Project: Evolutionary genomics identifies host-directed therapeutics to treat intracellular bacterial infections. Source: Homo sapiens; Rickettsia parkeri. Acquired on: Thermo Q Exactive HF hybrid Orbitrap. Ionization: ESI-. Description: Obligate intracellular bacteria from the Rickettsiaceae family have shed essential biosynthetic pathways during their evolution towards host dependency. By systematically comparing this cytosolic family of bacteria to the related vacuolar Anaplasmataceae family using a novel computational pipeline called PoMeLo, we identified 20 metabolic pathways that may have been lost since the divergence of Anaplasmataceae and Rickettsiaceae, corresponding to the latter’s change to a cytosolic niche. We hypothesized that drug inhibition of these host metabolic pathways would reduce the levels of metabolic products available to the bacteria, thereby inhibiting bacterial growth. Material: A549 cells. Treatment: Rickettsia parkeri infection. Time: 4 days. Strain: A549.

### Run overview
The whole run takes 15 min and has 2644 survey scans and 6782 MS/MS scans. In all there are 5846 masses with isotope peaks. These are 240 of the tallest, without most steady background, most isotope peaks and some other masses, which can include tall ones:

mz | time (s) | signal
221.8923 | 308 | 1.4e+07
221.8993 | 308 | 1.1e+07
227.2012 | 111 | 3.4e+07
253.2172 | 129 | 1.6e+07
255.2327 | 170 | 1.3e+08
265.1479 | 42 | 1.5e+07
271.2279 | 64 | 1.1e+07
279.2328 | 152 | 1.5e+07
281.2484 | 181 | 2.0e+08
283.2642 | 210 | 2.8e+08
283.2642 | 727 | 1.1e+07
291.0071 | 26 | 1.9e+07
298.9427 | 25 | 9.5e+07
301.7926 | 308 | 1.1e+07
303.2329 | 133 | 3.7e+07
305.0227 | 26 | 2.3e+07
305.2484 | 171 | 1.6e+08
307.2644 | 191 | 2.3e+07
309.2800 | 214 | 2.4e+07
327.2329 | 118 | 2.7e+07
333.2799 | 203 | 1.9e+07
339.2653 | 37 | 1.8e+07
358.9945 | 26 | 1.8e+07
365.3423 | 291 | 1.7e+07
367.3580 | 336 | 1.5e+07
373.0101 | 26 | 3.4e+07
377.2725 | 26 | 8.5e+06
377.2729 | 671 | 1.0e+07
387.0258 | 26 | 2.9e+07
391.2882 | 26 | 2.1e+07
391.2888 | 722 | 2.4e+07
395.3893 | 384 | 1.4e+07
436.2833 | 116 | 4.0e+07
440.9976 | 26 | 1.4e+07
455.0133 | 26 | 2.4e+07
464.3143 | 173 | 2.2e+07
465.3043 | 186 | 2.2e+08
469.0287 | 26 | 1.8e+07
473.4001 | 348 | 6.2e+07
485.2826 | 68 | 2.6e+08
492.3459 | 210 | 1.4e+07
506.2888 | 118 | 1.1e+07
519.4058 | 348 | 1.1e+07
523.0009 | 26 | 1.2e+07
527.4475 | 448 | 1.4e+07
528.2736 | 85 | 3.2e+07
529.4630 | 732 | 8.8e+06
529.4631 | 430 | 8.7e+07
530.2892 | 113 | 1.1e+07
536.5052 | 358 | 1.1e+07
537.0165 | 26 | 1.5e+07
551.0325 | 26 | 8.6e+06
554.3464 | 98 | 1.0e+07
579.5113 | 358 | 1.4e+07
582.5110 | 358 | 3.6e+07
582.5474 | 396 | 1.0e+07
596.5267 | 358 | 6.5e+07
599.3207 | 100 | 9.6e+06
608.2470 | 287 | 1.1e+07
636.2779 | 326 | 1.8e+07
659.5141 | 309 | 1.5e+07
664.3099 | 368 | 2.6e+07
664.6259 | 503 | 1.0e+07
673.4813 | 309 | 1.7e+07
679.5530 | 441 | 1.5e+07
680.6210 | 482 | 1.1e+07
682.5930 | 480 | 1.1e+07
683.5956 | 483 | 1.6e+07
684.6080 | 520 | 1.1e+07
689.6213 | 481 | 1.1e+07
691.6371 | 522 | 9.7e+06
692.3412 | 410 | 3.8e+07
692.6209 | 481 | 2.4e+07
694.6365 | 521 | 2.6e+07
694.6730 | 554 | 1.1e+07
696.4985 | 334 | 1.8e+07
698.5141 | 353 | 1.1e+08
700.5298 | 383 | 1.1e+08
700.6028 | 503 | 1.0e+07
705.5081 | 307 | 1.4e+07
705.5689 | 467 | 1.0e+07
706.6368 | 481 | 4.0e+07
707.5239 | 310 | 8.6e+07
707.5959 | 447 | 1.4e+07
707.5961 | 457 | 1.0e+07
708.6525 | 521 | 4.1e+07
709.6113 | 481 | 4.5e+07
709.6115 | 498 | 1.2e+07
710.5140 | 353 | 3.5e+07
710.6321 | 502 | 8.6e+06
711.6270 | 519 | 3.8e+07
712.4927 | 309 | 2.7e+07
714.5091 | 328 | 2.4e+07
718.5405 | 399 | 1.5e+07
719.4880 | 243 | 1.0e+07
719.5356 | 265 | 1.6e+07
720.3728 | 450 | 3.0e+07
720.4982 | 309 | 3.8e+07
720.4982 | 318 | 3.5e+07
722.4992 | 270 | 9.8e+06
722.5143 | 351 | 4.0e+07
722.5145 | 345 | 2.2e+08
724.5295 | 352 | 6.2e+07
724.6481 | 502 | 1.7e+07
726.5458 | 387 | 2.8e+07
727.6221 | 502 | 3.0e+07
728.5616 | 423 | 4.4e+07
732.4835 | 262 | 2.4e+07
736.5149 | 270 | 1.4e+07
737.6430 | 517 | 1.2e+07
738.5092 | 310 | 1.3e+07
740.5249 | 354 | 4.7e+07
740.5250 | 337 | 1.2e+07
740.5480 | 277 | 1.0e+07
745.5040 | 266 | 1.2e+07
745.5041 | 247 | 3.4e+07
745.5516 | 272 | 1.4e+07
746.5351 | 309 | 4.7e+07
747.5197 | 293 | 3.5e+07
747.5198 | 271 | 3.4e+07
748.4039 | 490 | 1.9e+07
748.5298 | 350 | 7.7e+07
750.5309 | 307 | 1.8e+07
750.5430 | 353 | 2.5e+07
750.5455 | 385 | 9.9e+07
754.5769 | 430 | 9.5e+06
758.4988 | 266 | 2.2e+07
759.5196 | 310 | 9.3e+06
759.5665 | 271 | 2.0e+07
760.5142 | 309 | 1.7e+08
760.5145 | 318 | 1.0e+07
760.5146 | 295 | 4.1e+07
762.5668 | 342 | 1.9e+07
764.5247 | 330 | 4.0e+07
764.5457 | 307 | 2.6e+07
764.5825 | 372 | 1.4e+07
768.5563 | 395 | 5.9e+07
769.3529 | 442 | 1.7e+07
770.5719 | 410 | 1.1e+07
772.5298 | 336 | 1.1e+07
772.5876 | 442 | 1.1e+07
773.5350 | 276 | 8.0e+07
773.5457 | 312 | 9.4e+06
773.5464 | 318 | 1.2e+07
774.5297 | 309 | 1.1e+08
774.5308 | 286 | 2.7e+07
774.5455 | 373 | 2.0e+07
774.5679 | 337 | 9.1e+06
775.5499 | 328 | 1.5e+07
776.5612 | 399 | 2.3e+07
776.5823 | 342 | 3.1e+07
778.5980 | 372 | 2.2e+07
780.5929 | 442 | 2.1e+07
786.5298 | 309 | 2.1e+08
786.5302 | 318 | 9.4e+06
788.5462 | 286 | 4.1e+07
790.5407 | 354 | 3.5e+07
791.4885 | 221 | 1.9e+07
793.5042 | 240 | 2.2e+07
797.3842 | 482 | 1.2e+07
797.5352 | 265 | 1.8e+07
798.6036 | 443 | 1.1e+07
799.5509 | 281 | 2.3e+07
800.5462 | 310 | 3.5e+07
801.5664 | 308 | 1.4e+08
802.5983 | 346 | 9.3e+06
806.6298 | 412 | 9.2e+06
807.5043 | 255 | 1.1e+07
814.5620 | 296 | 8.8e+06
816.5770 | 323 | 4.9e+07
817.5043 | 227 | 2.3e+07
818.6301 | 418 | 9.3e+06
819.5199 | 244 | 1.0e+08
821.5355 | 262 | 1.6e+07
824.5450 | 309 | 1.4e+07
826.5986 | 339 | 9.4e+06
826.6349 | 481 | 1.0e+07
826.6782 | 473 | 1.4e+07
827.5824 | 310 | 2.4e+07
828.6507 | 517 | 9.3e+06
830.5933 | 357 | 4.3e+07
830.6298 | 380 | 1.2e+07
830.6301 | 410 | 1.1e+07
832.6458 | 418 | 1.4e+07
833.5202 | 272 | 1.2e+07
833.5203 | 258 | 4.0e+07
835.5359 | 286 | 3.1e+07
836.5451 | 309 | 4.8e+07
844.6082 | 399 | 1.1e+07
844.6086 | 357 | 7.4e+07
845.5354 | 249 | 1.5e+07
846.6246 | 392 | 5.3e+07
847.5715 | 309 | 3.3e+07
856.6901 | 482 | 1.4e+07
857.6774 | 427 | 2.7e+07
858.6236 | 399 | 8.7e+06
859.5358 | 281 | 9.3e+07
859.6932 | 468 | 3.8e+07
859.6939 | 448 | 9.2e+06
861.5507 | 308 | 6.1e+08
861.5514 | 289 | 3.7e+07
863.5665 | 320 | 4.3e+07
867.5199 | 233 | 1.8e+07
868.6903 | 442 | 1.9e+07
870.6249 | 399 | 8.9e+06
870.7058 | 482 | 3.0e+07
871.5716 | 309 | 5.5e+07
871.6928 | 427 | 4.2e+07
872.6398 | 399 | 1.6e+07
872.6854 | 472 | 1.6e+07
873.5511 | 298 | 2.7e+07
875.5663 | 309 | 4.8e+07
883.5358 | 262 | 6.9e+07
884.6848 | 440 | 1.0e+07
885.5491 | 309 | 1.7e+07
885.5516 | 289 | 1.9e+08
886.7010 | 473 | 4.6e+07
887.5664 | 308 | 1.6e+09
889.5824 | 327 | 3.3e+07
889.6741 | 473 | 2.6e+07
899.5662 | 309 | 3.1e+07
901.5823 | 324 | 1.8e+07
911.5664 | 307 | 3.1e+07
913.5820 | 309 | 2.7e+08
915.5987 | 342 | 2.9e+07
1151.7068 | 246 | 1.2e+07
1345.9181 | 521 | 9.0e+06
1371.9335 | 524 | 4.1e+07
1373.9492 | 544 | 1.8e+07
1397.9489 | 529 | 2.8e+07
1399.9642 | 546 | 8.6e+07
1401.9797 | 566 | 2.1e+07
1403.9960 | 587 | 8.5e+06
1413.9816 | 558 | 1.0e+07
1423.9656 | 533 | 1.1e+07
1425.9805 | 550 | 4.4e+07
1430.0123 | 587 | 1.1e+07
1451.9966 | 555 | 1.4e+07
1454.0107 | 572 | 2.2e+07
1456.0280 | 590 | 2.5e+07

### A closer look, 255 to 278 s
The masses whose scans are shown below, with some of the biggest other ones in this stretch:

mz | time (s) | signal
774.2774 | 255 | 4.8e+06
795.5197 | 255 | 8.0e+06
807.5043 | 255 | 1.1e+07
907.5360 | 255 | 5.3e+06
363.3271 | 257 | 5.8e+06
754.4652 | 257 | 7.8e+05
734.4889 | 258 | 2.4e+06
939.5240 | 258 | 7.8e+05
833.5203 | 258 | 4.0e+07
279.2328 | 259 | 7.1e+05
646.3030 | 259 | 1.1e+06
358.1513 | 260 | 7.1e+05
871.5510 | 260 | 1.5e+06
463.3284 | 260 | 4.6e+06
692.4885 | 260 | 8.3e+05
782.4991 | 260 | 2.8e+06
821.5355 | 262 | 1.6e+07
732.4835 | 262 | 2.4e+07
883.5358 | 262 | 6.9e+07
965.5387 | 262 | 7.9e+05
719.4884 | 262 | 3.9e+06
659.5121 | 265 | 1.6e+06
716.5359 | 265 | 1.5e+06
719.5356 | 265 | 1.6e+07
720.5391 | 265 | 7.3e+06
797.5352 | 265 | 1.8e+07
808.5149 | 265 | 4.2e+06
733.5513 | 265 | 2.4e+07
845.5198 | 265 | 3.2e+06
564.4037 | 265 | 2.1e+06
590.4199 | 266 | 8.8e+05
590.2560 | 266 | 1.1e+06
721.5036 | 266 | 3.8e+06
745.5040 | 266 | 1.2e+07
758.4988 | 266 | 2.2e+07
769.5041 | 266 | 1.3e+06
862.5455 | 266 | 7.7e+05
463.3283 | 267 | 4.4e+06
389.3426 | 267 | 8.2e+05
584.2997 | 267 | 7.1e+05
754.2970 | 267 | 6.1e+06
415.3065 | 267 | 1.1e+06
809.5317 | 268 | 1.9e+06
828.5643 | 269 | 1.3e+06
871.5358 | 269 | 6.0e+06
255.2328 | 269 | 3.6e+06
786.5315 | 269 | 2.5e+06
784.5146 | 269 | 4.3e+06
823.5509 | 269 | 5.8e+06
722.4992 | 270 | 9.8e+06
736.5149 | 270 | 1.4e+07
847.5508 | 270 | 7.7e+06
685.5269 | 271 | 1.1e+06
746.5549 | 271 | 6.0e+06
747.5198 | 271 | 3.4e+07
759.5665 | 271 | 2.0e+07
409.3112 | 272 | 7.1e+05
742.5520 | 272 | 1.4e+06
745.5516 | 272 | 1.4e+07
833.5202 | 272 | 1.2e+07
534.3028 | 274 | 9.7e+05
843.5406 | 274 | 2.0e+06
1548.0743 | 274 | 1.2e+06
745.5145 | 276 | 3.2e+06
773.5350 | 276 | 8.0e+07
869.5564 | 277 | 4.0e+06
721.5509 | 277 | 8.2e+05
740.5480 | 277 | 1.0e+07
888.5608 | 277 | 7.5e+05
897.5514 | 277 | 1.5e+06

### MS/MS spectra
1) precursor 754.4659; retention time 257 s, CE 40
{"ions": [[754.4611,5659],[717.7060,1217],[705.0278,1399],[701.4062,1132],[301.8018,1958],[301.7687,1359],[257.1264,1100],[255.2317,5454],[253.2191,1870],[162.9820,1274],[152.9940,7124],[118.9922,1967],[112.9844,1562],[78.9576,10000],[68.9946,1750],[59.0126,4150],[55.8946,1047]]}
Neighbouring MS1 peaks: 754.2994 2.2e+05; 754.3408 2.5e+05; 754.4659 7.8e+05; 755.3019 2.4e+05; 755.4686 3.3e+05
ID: Composition C38H70NNaO10P-; not identified further. Another ion of the same compound would help confirm this.

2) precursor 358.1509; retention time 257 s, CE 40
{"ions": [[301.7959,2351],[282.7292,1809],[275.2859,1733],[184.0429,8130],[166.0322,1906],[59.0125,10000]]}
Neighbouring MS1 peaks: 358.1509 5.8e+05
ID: Likely metal adduct ion. Confidence 0.59.

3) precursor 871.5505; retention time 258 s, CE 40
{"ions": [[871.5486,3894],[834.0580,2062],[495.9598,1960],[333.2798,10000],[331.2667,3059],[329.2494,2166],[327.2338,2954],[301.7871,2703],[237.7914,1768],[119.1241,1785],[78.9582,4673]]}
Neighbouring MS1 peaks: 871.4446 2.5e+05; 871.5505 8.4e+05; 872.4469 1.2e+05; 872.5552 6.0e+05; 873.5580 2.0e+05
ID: Composition C50H80O10P-; not identified further. This scan alone may not settle the call.

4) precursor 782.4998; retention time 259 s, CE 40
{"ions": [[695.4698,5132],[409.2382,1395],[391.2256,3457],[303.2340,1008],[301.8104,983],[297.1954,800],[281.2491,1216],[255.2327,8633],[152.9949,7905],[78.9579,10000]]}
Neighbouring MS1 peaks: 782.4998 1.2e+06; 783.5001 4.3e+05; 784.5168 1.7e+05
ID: Composition C42H73NO10P-; not identified further. Confidence 1.00. Likely class: Glycerophospholipids.
Assigned peaks:
- 152.9949 C3H6O5P-
- 255.2327 C16H31O2-
- 281.2491 C18H33O2-
- 391.2256 C19H36O6P-
- 409.2382 C26H33O4-

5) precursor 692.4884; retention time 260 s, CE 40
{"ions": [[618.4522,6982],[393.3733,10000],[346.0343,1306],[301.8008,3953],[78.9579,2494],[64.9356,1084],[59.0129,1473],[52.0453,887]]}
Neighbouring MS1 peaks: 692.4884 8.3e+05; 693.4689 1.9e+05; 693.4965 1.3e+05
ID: Likely formula C34H68NO7P ([M+CH3COO]-, ion C36H71NO9P-).

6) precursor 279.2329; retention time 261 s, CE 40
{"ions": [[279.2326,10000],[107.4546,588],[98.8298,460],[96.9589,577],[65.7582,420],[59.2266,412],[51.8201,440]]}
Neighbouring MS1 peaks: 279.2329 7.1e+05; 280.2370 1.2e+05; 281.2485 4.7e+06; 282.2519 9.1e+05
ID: Composition C18H31O2-; not identified further. This scan alone may not settle the call.

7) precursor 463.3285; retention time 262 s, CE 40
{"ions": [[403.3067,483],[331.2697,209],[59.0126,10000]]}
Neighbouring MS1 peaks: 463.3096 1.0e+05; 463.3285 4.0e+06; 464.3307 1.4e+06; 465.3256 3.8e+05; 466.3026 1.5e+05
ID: Ion formula probably C24H47O8-. This scan alone may not settle the call.

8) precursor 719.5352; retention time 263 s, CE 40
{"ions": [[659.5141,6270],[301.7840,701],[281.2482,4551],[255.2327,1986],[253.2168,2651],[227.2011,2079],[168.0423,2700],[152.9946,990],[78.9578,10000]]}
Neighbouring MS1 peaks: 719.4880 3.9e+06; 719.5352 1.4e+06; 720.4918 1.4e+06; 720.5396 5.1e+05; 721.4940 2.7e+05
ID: Ion formula probably C38H76N2O8P-. Confidence 0.64. The spectrum may be mixed.
Assigned peaks:
- 168.0423 C4H11NO4P-
- 227.2011 C14H27O2-
- 253.2168 C16H29O2-
- 255.2327 C16H31O2-
- 281.2482 C18H33O2-
- 659.5141 C36H72N2O6P-

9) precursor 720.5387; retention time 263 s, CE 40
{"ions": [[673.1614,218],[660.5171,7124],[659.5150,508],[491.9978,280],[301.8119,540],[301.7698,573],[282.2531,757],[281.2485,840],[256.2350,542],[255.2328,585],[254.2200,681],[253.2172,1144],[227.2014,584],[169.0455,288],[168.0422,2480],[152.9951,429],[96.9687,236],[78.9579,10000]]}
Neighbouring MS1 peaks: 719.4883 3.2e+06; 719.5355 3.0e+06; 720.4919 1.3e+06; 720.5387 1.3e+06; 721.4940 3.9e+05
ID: Ion formula probably C38H76N2O8P-. The selected precursor is its M+1 isotope peak. The spectrum may be mixed.

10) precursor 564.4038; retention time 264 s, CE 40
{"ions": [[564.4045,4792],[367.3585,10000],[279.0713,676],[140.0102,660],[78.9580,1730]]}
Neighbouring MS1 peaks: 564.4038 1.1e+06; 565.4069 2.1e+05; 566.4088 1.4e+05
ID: Likely the lipid LPE 24:0 (C29H60NO7P, [M-H]-). Confidence 0.77.
Assigned peaks:
- 78.9580 O3P-
- 367.3585 C24H47O2-
- 564.4045 precursor

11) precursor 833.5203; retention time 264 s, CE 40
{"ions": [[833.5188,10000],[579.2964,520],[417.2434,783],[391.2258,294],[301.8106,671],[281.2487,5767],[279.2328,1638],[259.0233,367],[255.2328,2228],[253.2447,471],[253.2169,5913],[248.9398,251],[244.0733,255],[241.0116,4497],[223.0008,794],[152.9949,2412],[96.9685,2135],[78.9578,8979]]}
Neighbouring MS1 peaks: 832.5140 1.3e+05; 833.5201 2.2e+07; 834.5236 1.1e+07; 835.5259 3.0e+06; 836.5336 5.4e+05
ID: The fragments point to phosphatidylinositol: PI 16:1_18:1, C43H79O13P, [M-H]-. Chain lengths come from the fragments; sn-positions and double-bond positions are open.
Assigned peaks:
- 96.9685 H2O4P-
- 152.9949 C3H6O5P-
- 223.0008 C6H8O7P-
- 241.0116 C6H10O8P-
- 253.2169 C16H29O2-
- 255.2328 C16H31O2-
- 279.2328 C18H31O2-
- 281.2487 C18H33O2-
- 417.2434 C28H33O3-
- 833.5188 precursor

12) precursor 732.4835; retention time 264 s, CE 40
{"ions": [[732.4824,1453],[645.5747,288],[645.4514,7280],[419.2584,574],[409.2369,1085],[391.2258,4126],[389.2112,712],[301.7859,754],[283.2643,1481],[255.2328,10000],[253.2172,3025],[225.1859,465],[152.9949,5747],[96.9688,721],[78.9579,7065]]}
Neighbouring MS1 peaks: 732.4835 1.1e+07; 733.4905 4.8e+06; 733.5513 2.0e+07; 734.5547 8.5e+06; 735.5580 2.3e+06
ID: [M-H]- of PS 16:0_16:1, C38H72NO10P (rule-based lipid annotation). Chain lengths come from the fragments; sn-positions and double-bond positions are open.
Assigned peaks:
- 96.9688 H2O4P-
- 152.9949 C3H6O5P-
- 225.1859 C14H25O2-
- 253.2172 C16H29O2-
- 255.2328 C16H31O2-
- 283.2643 C18H35O2-
- 389.2112 C26H29O3-
- 391.2258 C19H36O6P-
- 409.2369 C22H36NO4P-•
- 732.4824 precursor

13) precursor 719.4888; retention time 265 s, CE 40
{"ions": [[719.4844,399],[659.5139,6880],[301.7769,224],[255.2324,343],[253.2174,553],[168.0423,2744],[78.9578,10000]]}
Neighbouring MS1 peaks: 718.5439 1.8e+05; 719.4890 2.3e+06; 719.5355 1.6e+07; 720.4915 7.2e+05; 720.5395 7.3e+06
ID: Composition C38H72O10P-; not identified further. Another ion of the same compound would help confirm this. The spectrum may be mixed.

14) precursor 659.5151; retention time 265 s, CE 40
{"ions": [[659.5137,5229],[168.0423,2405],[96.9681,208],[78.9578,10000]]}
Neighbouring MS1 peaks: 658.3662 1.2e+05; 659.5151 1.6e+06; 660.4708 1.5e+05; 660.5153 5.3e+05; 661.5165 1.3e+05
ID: Ion formula probably C36H72N2O6P-.

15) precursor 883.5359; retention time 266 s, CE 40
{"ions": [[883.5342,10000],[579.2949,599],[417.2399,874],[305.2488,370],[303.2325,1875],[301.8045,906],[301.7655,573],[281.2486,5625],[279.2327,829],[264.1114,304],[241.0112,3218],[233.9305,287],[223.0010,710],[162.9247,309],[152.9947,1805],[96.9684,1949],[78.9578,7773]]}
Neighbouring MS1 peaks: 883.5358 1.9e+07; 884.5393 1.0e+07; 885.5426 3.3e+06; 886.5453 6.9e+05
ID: phosphatidylinositol; PI 18:1_20:4; C47H81O13P; [M-H]-. Double-bond positions are not determined.
Assigned peaks:
- 152.9947 C3H6O5P-
- 223.0010 C6H8O7P-
- 241.0112 C6H10O8P-
- 279.2327 C18H31O2-
- 281.2486 C18H33O2-
- 303.2325 C20H31O2-
- 305.2488 C20H33O2-
- 417.2399 C21H38O6P-
- 579.2949 C27H48O11P-
- 883.5342 precursor

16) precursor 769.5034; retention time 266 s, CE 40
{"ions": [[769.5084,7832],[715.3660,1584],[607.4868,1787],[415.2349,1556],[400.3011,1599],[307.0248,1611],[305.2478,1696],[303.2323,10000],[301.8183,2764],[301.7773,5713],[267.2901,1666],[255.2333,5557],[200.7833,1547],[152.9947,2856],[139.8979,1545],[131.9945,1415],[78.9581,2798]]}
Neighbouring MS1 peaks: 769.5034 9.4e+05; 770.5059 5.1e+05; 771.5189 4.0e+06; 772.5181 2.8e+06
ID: Fragments are those of a phosphatidylglycerol (or its isomer BMP). Mass fits PG 16:0_20:4, C42H75O10P, as [M-H]-. Double-bond positions are not determined.
Assigned peaks:
- 78.9581 O3P-
- 152.9947 C3H6O5P-
- 255.2333 C16H31O2-
- 303.2323 C20H31O2-
- 305.2478 C20H33O2-
- 607.4868 C37H68O4P-
- 769.5084 precursor

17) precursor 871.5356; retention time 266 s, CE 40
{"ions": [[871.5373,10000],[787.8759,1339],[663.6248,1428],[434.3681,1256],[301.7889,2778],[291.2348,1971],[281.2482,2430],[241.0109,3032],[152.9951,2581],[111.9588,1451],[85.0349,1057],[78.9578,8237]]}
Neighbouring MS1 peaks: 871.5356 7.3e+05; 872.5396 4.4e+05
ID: Ion formula probably C46H80O13P-.

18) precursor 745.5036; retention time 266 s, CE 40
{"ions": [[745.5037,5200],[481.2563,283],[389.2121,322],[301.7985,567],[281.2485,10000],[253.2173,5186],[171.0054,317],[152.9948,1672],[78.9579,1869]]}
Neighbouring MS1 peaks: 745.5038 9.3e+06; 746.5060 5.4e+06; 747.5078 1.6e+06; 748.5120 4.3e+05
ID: Level 3: PG 16:1_18:1 | C40H75O10P | [M-H]-.
Assigned peaks:
- 152.9948 C3H6O5P-
- 253.2173 C16H29O2-
- 281.2485 C18H33O2-
- 745.5037 precursor

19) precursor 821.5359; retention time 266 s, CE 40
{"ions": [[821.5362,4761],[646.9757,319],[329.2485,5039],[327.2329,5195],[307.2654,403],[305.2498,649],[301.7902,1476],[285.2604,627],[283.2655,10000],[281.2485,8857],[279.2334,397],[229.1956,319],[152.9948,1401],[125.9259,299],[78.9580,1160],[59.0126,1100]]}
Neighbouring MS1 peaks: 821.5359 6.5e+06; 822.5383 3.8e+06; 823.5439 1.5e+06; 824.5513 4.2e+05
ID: Level 3: PG 40:6 | C46H79O10P | [M-H]-. Only the total of carbons and double bonds is known.
Assigned peaks:
- 78.9580 O3P-
- 152.9948 C3H6O5P-
- 281.2485 C18H33O2-
- 327.2329 C22H31O2-
- 329.2485 C22H33O2-
- 821.5362 precursor

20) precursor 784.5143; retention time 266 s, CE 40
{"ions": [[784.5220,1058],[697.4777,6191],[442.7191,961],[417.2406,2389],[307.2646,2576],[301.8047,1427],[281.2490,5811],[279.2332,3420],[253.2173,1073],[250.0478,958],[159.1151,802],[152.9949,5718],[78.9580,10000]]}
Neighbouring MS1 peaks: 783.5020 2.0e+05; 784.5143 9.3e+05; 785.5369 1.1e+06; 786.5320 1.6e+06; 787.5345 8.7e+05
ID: Level 3: PS 18:1_18:2 | C42H76NO10P | [M-H]-. Chain lengths come from the fragments; sn-positions and double-bond positions are open.
Assigned peaks:
- 78.9580 O3P-
- 152.9949 C3H6O5P-
- 250.0478 C8H13NO6P-
- 253.2173 C16H29O2-
- 279.2332 C18H31O2-
- 281.2490 C18H33O2-
- 307.2646 C20H35O2-
- 417.2406 C21H38O6P-

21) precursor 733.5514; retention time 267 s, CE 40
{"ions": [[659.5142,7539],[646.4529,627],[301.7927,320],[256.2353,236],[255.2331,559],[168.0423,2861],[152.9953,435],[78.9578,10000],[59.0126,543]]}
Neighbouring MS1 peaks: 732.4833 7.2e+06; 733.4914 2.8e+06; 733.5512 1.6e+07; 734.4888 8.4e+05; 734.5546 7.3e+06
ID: Composition C39H78N2O8P-; not identified further. Confidence 0.99.
Assigned peaks:
- 152.9953 C3H6O5P-
- 168.0423 C4H11NO4P-
- 255.2331 C16H31O2-
- 659.5142 C36H72N2O6P-

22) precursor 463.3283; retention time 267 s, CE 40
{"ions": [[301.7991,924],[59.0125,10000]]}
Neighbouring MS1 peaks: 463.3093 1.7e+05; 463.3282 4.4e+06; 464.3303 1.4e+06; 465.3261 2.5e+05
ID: Ion formula probably C24H47O8-.

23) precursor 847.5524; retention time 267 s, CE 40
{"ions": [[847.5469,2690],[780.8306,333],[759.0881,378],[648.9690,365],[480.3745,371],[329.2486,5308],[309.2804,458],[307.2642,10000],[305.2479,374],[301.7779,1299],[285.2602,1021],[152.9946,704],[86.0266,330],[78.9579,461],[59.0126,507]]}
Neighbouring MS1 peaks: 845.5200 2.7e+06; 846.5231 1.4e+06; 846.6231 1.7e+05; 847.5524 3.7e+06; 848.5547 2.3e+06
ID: Lipid: PG 20:2_22:5 (C48H81O10P, [M-H]-). Double-bond positions are not determined.
Assigned peaks:
- 307.2642 C20H35O2-
- 309.2804 C20H37O2-
- 329.2486 C22H33O2-
- 847.5469 precursor

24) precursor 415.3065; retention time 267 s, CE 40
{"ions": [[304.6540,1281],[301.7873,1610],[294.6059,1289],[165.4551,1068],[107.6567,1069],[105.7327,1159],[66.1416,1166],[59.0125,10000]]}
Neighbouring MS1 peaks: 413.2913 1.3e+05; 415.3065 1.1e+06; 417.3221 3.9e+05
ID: Ion formula probably C23H43O6-. This scan alone may not settle the call.

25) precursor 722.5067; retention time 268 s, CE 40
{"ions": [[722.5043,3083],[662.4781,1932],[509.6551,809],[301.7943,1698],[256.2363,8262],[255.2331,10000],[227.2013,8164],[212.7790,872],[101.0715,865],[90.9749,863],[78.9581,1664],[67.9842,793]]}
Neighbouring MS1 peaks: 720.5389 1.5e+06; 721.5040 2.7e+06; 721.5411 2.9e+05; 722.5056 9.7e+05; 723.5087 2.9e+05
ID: Ion formula probably C38H74O10P-.

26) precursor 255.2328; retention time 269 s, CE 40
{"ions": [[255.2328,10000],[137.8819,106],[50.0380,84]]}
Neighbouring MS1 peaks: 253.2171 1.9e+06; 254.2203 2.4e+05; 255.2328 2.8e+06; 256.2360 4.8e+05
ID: Ion formula probably C16H31O2-. This scan alone may not settle the call.

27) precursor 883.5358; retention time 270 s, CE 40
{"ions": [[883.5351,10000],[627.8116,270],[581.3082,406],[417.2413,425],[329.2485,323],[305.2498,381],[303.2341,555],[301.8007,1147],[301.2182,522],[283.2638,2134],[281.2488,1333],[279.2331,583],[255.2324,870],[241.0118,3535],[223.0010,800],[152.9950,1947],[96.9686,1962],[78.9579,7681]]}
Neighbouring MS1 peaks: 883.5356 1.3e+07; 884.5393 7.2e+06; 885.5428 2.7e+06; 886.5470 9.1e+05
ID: Composition C47H80O13P-; not identified further. Confidence 1.00. Likely class: Glycerophospholipids.
Assigned peaks:
- 96.9686 H2O4P-
- 152.9950 C3H6O5P-
- 223.0010 C6H8O7P-
- 241.0118 C6H10O8P-
- 255.2324 C16H31O2-
- 279.2331 C18H31O2-
- 281.2488 C18H33O2-
- 283.2638 C18H35O2-
- 329.2485 C22H33O2-
- 417.2413 C21H38O6P-
- 581.3082 C27H50O11P-
- 883.5351 precursor

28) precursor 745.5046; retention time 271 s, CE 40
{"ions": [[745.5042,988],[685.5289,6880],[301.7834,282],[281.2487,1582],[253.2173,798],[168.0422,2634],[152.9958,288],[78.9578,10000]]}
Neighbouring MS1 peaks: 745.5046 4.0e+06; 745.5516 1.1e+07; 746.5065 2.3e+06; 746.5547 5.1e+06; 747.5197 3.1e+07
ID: Composition C40H74O10P-; not identified further. This scan alone may not settle the call. The spectrum may be mixed.

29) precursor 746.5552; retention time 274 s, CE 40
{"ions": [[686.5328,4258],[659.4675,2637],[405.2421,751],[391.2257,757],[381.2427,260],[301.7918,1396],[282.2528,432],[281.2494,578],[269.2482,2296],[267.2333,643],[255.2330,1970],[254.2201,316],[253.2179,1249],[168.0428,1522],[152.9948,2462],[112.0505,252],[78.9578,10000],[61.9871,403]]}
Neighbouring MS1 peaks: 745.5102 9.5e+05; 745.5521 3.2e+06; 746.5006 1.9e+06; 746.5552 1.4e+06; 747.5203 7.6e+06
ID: Composition C40H78N2O8P-; not identified further. The selected precursor is its M+1 isotope peak. The spectrum may be mixed.

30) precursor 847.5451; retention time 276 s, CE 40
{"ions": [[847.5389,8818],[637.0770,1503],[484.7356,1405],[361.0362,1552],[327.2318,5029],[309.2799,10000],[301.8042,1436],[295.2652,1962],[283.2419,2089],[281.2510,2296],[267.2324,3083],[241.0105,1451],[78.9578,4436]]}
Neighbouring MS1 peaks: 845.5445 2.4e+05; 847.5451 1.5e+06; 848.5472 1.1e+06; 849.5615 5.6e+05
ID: Ion formula probably C41H79F3N2O10P-. Another ion of the same compound would help confirm this. Confidence 0.68.
Assigned peaks:
- 267.2324 C17H31O2-
- 283.2419 C21H31-
- 309.2799 C20H37O2-
- 327.2318 C22H31O2-
- 847.5389 precursor

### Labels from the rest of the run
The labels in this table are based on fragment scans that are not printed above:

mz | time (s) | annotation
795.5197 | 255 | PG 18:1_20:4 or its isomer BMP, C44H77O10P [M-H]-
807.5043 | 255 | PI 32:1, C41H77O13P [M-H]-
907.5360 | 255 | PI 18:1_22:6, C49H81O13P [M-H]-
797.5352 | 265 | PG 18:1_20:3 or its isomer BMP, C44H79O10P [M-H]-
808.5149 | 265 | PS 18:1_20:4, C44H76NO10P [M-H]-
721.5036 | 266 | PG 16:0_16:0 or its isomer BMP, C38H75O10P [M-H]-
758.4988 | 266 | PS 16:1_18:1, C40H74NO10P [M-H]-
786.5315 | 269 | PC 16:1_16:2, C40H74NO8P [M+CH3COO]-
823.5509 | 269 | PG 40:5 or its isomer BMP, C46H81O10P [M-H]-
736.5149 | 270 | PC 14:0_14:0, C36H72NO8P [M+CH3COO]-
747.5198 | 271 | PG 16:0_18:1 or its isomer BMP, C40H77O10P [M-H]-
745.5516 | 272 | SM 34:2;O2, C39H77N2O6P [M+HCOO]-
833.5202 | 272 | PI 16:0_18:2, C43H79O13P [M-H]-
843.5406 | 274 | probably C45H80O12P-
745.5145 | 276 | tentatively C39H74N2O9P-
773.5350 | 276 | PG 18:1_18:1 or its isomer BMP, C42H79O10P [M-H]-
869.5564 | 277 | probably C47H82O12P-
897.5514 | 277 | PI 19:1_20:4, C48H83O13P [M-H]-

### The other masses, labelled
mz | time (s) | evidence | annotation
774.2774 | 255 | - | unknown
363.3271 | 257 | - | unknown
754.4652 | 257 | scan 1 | probably C38H70NNaO10P-
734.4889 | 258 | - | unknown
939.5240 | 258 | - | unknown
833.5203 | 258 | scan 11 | PI 16:1_18:1, C43H79O13P [M-H]-
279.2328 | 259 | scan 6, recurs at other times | probably C18H31O2- (perhaps background, or a peak's tail)
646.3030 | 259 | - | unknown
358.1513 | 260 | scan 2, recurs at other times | probably a metal adduct ion (perhaps background, or a peak's tail)
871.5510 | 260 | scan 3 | probably C50H80O10P-
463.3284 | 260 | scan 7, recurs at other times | tentatively C24H47O8- (perhaps background, or a peak's tail)
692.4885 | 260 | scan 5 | probably C34H68NO7P [M+CH3COO]-
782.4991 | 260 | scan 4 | C42H73NO10P-
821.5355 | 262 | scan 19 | PG 40:6 or its isomer BMP, C46H79O10P [M-H]-
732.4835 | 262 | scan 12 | PS 16:0_16:1, C38H72NO10P [M-H]-
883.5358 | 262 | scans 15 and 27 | PI 18:1_20:4, C47H81O13P [M-H]-
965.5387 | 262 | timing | probably [M-H+CH3COONa]- of the molecule that gives 883.5358 (PI 18:1_20:4)
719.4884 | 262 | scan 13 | probably C38H72O10P- (the spectrum may be mixed)
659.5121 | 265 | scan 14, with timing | C36H72N2O6P-, probably an in-source fragment of the molecule that gives 733.5513 (C39H78N2O8P-)
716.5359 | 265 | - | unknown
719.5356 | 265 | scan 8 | tentatively C38H76N2O8P- (the spectrum may be mixed)
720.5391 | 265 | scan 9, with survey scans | probably an isotope peak of 719.5356
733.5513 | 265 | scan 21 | C39H78N2O8P-
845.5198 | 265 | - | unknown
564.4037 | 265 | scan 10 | likely LPE 24:0, C29H60NO7P [M-H]-
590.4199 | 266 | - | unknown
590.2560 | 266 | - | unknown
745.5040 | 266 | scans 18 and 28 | PG 16:1_18:1 or its isomer BMP, C40H75O10P [M-H]-
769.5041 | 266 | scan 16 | PG 16:0_20:4 or its isomer BMP, C42H75O10P [M-H]-
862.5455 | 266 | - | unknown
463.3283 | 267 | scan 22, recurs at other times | tentatively C24H47O8- (perhaps background, or a peak's tail)
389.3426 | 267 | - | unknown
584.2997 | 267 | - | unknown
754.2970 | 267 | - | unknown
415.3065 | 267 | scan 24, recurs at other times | tentatively C23H43O6- (perhaps background, or a peak's tail)
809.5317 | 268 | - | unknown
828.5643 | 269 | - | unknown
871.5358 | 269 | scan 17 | tentatively C46H80O13P-
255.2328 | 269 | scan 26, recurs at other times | tentatively C16H31O2- (perhaps background, or a peak's tail)
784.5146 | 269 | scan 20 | PS 18:1_18:2, C42H76NO10P [M-H]-
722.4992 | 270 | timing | probably [M+HCOO]- of the molecule that gives 736.5149 (PC 14:0_14:0)
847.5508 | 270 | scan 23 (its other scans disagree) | PG 20:2_22:5 or its isomer BMP, C48H81O10P [M-H]-
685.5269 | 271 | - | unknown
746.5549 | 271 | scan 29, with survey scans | probably an isotope peak of 745.5516
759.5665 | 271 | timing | probably [M+CH3COO]- of the molecule that gives 745.5516 (SM 34:2;O2)
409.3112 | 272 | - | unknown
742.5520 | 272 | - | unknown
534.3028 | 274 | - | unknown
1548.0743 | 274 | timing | probably [2M-H]- of the molecule that gives 773.5350 (PG 18:1_18:1 or its isomer BMP)
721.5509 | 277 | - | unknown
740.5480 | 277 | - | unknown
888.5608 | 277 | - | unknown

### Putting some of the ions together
- At 262 s, 2 masses probably come from one molecule, PI 18:1_20:4 (C47H81O13P): 883.5358 [M-H]- and 965.5387 [M-H+CH3COONa]-.
- At 270 s, 2 masses probably come from one molecule, PC 14:0_14:0 (C36H72NO8P): 736.5149 [M+CH3COO]- and 722.4992 [M+HCOO]-.
- At 272 s, 2 masses probably come from one molecule, SM 34:2;O2 (C39H77N2O6P): 745.5516 [M+HCOO]- and 759.5665 [M+CH3COO]-.
- At 276 s, 2 masses probably come from one molecule, PG 18:1_18:1 or its isomer BMP (C42H79O10P): 773.5350 [M-H]- and 1548.0743 [2M-H]-.